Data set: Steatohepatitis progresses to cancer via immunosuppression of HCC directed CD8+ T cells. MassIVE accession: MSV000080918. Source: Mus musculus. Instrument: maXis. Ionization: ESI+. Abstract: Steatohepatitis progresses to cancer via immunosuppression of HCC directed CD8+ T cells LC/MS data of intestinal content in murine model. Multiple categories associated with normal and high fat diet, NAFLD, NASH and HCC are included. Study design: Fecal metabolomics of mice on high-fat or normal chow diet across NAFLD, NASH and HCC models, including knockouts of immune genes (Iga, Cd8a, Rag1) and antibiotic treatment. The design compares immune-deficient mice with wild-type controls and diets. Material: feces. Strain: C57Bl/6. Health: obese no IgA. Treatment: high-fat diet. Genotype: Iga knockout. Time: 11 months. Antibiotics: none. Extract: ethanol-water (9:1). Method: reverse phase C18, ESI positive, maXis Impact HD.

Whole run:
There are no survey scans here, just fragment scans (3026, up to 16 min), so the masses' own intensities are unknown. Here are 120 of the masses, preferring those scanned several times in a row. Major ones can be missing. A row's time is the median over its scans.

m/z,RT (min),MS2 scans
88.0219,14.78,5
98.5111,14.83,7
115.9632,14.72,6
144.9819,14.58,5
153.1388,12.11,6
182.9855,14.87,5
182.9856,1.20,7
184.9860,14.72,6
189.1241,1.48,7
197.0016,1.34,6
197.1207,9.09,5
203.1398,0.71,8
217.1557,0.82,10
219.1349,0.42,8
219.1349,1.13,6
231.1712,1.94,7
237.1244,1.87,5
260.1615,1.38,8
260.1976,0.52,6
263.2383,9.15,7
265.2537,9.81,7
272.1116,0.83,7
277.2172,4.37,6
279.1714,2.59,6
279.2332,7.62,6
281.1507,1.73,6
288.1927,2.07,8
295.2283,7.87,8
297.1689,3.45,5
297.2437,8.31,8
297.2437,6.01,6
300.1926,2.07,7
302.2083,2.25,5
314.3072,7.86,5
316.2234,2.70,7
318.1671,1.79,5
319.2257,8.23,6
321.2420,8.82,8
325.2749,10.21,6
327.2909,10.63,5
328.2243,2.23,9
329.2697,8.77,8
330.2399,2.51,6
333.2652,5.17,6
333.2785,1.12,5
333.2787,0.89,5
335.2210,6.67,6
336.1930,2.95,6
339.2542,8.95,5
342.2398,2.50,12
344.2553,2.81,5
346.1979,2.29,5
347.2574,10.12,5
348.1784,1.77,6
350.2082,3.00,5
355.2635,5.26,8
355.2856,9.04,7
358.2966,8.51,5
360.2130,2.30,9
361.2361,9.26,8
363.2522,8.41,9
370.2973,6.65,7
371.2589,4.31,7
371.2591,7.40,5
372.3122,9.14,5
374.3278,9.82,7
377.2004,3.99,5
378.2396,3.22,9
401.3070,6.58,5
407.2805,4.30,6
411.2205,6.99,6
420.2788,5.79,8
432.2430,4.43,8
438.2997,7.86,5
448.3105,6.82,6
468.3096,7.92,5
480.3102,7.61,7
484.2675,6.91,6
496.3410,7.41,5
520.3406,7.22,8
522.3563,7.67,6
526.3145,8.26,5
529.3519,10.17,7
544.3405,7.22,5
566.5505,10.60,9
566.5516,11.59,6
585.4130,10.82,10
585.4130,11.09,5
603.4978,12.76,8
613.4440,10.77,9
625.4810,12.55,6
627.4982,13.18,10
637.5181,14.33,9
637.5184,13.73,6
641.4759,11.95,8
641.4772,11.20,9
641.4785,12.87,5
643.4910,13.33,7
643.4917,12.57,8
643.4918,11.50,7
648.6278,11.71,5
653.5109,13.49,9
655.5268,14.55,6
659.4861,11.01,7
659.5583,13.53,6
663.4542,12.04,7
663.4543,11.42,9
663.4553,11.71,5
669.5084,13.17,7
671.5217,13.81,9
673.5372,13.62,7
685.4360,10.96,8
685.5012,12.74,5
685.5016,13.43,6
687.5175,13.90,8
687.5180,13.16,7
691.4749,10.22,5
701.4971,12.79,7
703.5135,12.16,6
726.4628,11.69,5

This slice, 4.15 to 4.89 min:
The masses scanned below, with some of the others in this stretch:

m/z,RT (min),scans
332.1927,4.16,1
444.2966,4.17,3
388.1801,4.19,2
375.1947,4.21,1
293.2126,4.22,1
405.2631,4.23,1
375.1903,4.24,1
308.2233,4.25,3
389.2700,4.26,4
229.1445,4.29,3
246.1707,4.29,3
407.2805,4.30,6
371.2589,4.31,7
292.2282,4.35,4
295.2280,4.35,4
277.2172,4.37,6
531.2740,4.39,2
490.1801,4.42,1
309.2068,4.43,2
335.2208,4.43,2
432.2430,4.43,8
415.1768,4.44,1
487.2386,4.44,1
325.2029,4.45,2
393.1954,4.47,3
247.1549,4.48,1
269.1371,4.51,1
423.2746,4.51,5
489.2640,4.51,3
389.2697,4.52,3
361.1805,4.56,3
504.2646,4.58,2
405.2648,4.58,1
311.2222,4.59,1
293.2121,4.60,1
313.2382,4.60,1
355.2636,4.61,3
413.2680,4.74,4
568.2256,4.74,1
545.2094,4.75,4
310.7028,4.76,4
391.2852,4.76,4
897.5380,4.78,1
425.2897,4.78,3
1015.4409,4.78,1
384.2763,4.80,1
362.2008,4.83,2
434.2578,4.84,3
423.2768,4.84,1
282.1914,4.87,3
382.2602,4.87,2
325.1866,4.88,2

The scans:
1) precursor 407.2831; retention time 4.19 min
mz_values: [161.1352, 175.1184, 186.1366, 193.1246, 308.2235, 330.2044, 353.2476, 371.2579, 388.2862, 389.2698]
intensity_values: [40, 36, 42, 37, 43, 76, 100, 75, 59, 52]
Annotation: Mass differences fit H2O to 389.2698.

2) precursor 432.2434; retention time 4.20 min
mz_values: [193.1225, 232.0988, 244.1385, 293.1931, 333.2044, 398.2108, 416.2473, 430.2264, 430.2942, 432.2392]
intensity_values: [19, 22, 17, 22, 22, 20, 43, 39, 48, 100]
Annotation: No annotation.

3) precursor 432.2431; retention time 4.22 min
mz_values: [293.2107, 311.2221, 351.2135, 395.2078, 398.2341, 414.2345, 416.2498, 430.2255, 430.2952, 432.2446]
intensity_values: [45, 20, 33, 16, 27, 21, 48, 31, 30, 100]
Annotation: Tentative composition C21H38NO6S+. The call may need more than this one scan.

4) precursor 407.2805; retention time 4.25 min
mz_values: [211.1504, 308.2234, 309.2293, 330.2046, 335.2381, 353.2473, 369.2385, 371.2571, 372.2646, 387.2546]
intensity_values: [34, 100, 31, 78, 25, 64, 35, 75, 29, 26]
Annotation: Mass differences fit 2 H2O to 371.2571, 3 H2O to 353.2473. Ion formula C24H39O5+; adduct and structure open. Much of the strong signal is not assigned to this ion.

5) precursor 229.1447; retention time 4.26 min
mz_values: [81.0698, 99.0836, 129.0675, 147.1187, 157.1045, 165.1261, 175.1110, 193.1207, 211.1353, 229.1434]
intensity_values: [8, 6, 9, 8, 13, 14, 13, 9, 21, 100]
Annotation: Assigned product ions: 175.1110 C12H15O+, 81.0698 C6H9+. Tentative composition C12H21O4+.

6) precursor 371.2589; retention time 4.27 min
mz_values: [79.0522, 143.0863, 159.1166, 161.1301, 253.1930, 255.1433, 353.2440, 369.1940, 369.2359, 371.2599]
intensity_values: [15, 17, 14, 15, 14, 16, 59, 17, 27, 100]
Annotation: Small ions: 159.1166 C12H15+, 143.0863 C11H11+.

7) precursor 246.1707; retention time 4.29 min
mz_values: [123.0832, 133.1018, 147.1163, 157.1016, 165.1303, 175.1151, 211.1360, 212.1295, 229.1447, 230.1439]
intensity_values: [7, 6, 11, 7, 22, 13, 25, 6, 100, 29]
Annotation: Mass differences fit NH3 to 229.1447. Tentative composition C12H24NO4+. A better scan would help confirm this.

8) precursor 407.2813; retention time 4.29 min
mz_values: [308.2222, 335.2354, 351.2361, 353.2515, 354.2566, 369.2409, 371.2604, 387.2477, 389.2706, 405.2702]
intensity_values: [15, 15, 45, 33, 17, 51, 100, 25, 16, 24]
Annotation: Mass differences fit H2O to 389.2706, 2 H2O to 371.2604. Fragments: 389.2706 C24H37O4+, 371.2604 C24H35O3+, 335.2354 C24H31O+. Ion formula C24H39O5+; adduct and structure open.

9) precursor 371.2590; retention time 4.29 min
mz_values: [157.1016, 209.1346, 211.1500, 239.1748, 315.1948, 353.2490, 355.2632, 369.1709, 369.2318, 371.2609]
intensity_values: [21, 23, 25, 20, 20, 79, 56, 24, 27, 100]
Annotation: Mass differences fit H2O to 353.2490, C4H8 to 315.1948. Peaks explained: 353.2490 C24H33O2+, 315.1948 C20H27O3+, 157.1016 C12H13+. Ion formula C24H35O3+; adduct and structure open. Possibly formed in the source.

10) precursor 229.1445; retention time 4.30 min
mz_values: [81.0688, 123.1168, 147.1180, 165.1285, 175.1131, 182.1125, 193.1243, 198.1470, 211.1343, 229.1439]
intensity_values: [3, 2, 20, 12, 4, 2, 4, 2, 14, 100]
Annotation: Mass differences fit H2O to 211.1343, 3 H2O to 175.1131, CH2O2 + H2O to 165.1285. Fragments: 211.1343 C12H19O3+, 165.1285 C11H17O+, 147.1180 C11H15+, 123.1168 C9H15+. Likely formula C12H20O4 ([M+H]+, ion C12H21O4+).

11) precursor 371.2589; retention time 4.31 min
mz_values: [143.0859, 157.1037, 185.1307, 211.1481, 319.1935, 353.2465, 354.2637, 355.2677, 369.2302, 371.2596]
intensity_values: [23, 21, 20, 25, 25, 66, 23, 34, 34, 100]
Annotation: Mass differences fit H2O to 353.2465. Ion formula C24H35O3+; adduct and structure open.

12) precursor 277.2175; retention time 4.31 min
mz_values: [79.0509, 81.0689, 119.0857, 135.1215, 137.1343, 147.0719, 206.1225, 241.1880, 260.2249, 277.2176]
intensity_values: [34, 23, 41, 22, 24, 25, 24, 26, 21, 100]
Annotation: Tentative composition C18H29O2+. Much of the strong signal is not assigned to this ion.

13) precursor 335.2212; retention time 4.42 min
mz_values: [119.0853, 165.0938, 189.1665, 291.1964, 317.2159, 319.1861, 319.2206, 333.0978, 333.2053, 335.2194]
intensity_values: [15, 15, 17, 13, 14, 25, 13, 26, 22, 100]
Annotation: Ion formula C20H31O4+; adduct and structure open. A better scan would help confirm this. Much of the strong signal is not assigned to this ion.

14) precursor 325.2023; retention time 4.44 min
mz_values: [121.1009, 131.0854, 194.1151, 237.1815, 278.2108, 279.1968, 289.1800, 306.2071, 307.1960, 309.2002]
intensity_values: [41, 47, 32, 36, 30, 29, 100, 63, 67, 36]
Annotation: Mass differences fit 2 H2O to 289.1800, CH2O2 to 279.1968. Fragments: 289.1800 C18H25O3+, 131.0854 C10H11+. Ion formula C18H29O5+; adduct and structure open.

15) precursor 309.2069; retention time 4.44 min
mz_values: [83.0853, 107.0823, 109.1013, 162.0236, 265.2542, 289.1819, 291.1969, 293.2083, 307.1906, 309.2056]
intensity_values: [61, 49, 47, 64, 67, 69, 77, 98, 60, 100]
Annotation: Mass differences fit H2O to 291.1969. Peaks explained: 291.1969 C18H27O3+, 83.0853 C6H11+. Ion formula C18H29O4+; adduct and structure open.

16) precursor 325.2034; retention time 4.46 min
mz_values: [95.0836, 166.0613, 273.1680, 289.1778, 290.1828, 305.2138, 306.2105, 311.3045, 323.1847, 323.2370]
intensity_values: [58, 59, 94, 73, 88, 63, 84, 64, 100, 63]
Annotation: Tentative composition C18H29O5+. A better scan would help confirm this. Much of the strong signal is not assigned to this ion.

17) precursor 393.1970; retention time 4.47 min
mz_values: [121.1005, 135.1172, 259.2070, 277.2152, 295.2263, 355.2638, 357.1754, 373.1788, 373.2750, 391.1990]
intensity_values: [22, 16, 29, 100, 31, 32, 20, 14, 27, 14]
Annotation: Mass differences fit 2 H2O to 357.1754. Small ions: 135.1172 C10H15+, 121.1005 C9H13+.

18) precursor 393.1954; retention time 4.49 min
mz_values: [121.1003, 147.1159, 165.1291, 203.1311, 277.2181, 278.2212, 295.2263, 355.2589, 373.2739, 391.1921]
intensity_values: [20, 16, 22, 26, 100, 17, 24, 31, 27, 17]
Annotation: Tentative composition C18H33O7S+.

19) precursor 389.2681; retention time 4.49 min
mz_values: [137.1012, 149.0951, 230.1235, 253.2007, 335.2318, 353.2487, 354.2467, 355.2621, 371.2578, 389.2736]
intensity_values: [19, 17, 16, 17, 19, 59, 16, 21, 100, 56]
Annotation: Mass differences fit H2O to 371.2578.

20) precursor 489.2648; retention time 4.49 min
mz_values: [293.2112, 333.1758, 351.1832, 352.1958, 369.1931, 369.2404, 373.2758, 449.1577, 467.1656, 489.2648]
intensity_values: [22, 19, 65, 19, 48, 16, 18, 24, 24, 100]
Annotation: No confident match or formula.

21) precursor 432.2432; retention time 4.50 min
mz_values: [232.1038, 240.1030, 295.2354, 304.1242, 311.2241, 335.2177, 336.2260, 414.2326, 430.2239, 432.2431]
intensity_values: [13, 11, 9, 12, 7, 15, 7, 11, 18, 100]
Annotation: Mass differences fit H2O to 414.2326. Tentative composition C21H38NO6S+. The call may need more than this one scan.

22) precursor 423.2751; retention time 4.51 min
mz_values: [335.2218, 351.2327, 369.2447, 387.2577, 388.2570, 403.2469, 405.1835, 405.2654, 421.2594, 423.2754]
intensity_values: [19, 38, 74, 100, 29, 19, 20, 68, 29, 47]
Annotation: Mass differences fit H2O to 405.2654. Peaks explained: 405.2654 C24H37O5+, 369.2447 C24H33O3+, 351.2327 C24H31O2+. Ion formula C24H39O6+; adduct and structure open.

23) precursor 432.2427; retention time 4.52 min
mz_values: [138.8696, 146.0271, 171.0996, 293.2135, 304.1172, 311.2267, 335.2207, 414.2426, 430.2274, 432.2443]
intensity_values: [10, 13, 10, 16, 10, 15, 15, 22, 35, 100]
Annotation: Unassigned.

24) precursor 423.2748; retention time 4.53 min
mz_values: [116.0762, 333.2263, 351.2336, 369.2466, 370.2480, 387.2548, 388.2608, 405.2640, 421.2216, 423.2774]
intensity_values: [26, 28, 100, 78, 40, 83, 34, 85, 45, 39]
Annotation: Mass differences fit H2O to 405.2640, 2 H2O to 387.2548. Assigned ions: 405.2640 C24H37O5+, 387.2548 C24H35O4+, 351.2336 C24H31O2+. Ion formula C24H39O6+; adduct and structure open.

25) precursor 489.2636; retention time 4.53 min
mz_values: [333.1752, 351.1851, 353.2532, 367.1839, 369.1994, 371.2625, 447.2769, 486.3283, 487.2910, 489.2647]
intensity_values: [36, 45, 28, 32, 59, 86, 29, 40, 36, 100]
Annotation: No confident match or formula.

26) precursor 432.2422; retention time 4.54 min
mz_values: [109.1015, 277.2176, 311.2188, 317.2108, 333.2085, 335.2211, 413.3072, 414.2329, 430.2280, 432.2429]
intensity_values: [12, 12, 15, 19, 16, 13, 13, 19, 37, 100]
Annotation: Mass differences fit H2O to 414.2329. Small ions: 109.1015 C8H13+.

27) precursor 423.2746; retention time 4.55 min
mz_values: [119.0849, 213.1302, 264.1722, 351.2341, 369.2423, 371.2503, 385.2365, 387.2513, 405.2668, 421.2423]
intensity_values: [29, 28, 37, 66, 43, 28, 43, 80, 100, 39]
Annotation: Mass differences fit 2 H2O to 387.2513, 3 H2O to 369.2423. Fragment formulas: 387.2513 C24H35O4+, 369.2423 C24H33O3+, 351.2341 C24H31O2+. Likely formula C24H38O6 ([M+H]+, ion C24H39O6+).

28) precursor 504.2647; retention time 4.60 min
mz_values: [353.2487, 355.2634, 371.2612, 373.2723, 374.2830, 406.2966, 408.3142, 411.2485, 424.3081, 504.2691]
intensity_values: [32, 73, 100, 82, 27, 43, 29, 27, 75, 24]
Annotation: Mass differences fit SO3 to 424.3081. Tentative composition C24H42NO8S+. A better scan would help confirm this.

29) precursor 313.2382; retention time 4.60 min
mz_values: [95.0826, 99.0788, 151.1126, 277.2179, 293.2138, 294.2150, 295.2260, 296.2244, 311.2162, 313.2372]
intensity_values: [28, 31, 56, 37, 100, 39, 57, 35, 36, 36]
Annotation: Mass differences fit H2O to 295.2260, 2 H2O to 277.2179. Likely formula C18H32O4 ([M+H]+, ion C18H33O4+).

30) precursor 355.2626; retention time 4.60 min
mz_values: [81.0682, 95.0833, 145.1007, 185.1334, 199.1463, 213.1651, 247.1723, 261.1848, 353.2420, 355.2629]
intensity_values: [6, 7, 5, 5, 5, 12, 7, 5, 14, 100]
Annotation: Tentative composition C24H35O2+.

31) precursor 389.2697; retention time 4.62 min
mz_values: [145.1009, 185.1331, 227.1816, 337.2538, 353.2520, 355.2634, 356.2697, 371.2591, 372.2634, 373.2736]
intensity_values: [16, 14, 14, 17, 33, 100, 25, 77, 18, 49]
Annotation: Mass differences fit H2O to 371.2591. Fragments: 371.2591 C24H35O3+, 185.1331 C14H17+, 145.1009 C11H13+. Ion formula C24H37O4+; adduct and structure open.

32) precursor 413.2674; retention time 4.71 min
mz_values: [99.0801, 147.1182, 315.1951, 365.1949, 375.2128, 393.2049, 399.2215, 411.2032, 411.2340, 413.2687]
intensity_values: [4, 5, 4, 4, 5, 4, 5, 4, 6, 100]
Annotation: Tentative composition C24H38NaO4+.

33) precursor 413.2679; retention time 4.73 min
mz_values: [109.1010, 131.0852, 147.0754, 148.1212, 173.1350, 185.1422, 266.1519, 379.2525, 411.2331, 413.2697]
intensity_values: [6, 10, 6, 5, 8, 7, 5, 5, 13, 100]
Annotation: Small ions: 147.0754 C5H11N2O3+, 131.0852 C10H11+, 109.1010 C8H13+.

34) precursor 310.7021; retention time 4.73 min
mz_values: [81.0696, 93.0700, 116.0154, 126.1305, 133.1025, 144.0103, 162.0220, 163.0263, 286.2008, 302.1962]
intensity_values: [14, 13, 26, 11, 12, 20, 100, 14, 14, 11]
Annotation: Small ions: 93.0700 C7H9+, 81.0696 C6H9+.

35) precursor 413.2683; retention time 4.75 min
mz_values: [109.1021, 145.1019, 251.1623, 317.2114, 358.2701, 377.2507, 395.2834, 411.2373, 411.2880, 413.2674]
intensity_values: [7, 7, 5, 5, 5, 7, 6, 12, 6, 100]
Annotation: Small ions: 145.1019 C11H13+, 109.1021 C8H13+.

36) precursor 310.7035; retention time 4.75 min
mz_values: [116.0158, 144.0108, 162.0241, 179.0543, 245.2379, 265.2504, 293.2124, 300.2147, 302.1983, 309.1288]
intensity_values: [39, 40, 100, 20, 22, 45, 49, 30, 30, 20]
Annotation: No confident match or formula.

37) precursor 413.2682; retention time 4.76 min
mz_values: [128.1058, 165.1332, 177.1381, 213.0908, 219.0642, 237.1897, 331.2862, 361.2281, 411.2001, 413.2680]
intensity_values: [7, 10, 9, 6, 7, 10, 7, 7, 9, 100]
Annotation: Tentative composition C24H38NaO4+. A better scan would help confirm this.

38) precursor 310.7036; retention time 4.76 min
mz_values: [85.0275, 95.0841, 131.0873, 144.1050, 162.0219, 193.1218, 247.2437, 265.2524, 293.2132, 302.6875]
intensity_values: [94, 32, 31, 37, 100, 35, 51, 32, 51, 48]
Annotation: Not annotated.

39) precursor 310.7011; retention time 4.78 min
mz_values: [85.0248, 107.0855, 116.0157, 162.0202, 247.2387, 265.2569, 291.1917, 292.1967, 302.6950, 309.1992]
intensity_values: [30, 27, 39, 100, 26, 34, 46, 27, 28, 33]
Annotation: Small ions: 107.0855 C8H11+.

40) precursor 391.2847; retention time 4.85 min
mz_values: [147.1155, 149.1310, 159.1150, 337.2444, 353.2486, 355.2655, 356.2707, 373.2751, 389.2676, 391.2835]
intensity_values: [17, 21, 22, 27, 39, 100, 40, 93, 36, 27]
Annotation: Mass differences fit H2O to 373.2751. Ion formula C24H39O4+; adduct and structure open.

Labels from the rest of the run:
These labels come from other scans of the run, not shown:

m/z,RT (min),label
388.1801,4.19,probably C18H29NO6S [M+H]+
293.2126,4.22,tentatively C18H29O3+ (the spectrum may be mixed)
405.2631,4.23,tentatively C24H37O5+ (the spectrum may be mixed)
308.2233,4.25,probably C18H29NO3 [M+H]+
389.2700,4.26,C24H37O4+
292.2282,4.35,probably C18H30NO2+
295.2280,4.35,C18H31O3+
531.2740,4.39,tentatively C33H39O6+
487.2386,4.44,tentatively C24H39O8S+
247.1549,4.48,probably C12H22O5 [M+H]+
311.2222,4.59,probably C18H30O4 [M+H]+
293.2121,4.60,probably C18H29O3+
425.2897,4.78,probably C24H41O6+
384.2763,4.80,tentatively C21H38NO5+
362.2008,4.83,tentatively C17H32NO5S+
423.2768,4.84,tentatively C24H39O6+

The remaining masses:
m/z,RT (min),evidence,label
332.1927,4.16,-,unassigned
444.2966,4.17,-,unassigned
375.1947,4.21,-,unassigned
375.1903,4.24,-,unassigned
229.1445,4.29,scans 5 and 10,probably C12H20O4 [M+H]+
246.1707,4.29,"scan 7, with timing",probably [M+NH4]+ of the molecule that gives 229.1445 (C12H20O4)
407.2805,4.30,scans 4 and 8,probably C24H39O5+ (the spectrum may be mixed)
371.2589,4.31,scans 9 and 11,probably C24H35O3+
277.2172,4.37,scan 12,tentatively C18H29O2+ (the spectrum may be mixed)
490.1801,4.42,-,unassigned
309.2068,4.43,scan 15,probably C18H29O4+
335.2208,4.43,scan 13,probably C20H31O4+ (the spectrum may be mixed)
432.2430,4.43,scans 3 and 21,tentatively C21H38NO6S+
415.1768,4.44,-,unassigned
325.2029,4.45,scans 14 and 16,probably C18H29O5+
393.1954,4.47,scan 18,tentatively C18H33O7S+
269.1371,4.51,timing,probably [M+Na]+ of the molecule that gives 247.1549 (C12H22O5)
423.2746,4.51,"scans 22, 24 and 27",probably C24H38O6 [M+H]+
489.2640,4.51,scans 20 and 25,unassigned
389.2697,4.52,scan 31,probably C24H37O4+
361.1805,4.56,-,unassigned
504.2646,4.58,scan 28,tentatively C24H42NO8S+
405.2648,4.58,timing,probably [M+H-H2O]+ of the molecule that gives 423.2746 (C24H38O6)
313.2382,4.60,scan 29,probably C18H32O4 [M+H]+
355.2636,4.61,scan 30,tentatively C24H35O2+
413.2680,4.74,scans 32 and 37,tentatively C24H38NaO4+
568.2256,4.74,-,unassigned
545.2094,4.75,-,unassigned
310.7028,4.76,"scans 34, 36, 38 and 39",unassigned
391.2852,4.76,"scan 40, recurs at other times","probably C24H39O4+ (perhaps background, or a peak's tail)"
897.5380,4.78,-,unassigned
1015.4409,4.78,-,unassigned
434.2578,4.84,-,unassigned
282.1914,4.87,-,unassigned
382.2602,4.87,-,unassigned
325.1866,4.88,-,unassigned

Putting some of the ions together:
- At 4.29 min, 2 masses probably come from one molecule, C12H20O4: 229.1445 [M+H]+ and 246.1707 [M+NH4]+.
- At 4.48 min, 2 masses probably come from one molecule, C12H22O5: 247.1549 [M+H]+ and 269.1371 [M+Na]+.
- At 4.51 min, 2 masses probably come from one molecule, C24H38O6: 423.2746 [M+H]+ and 405.2648 [M+H-H2O]+.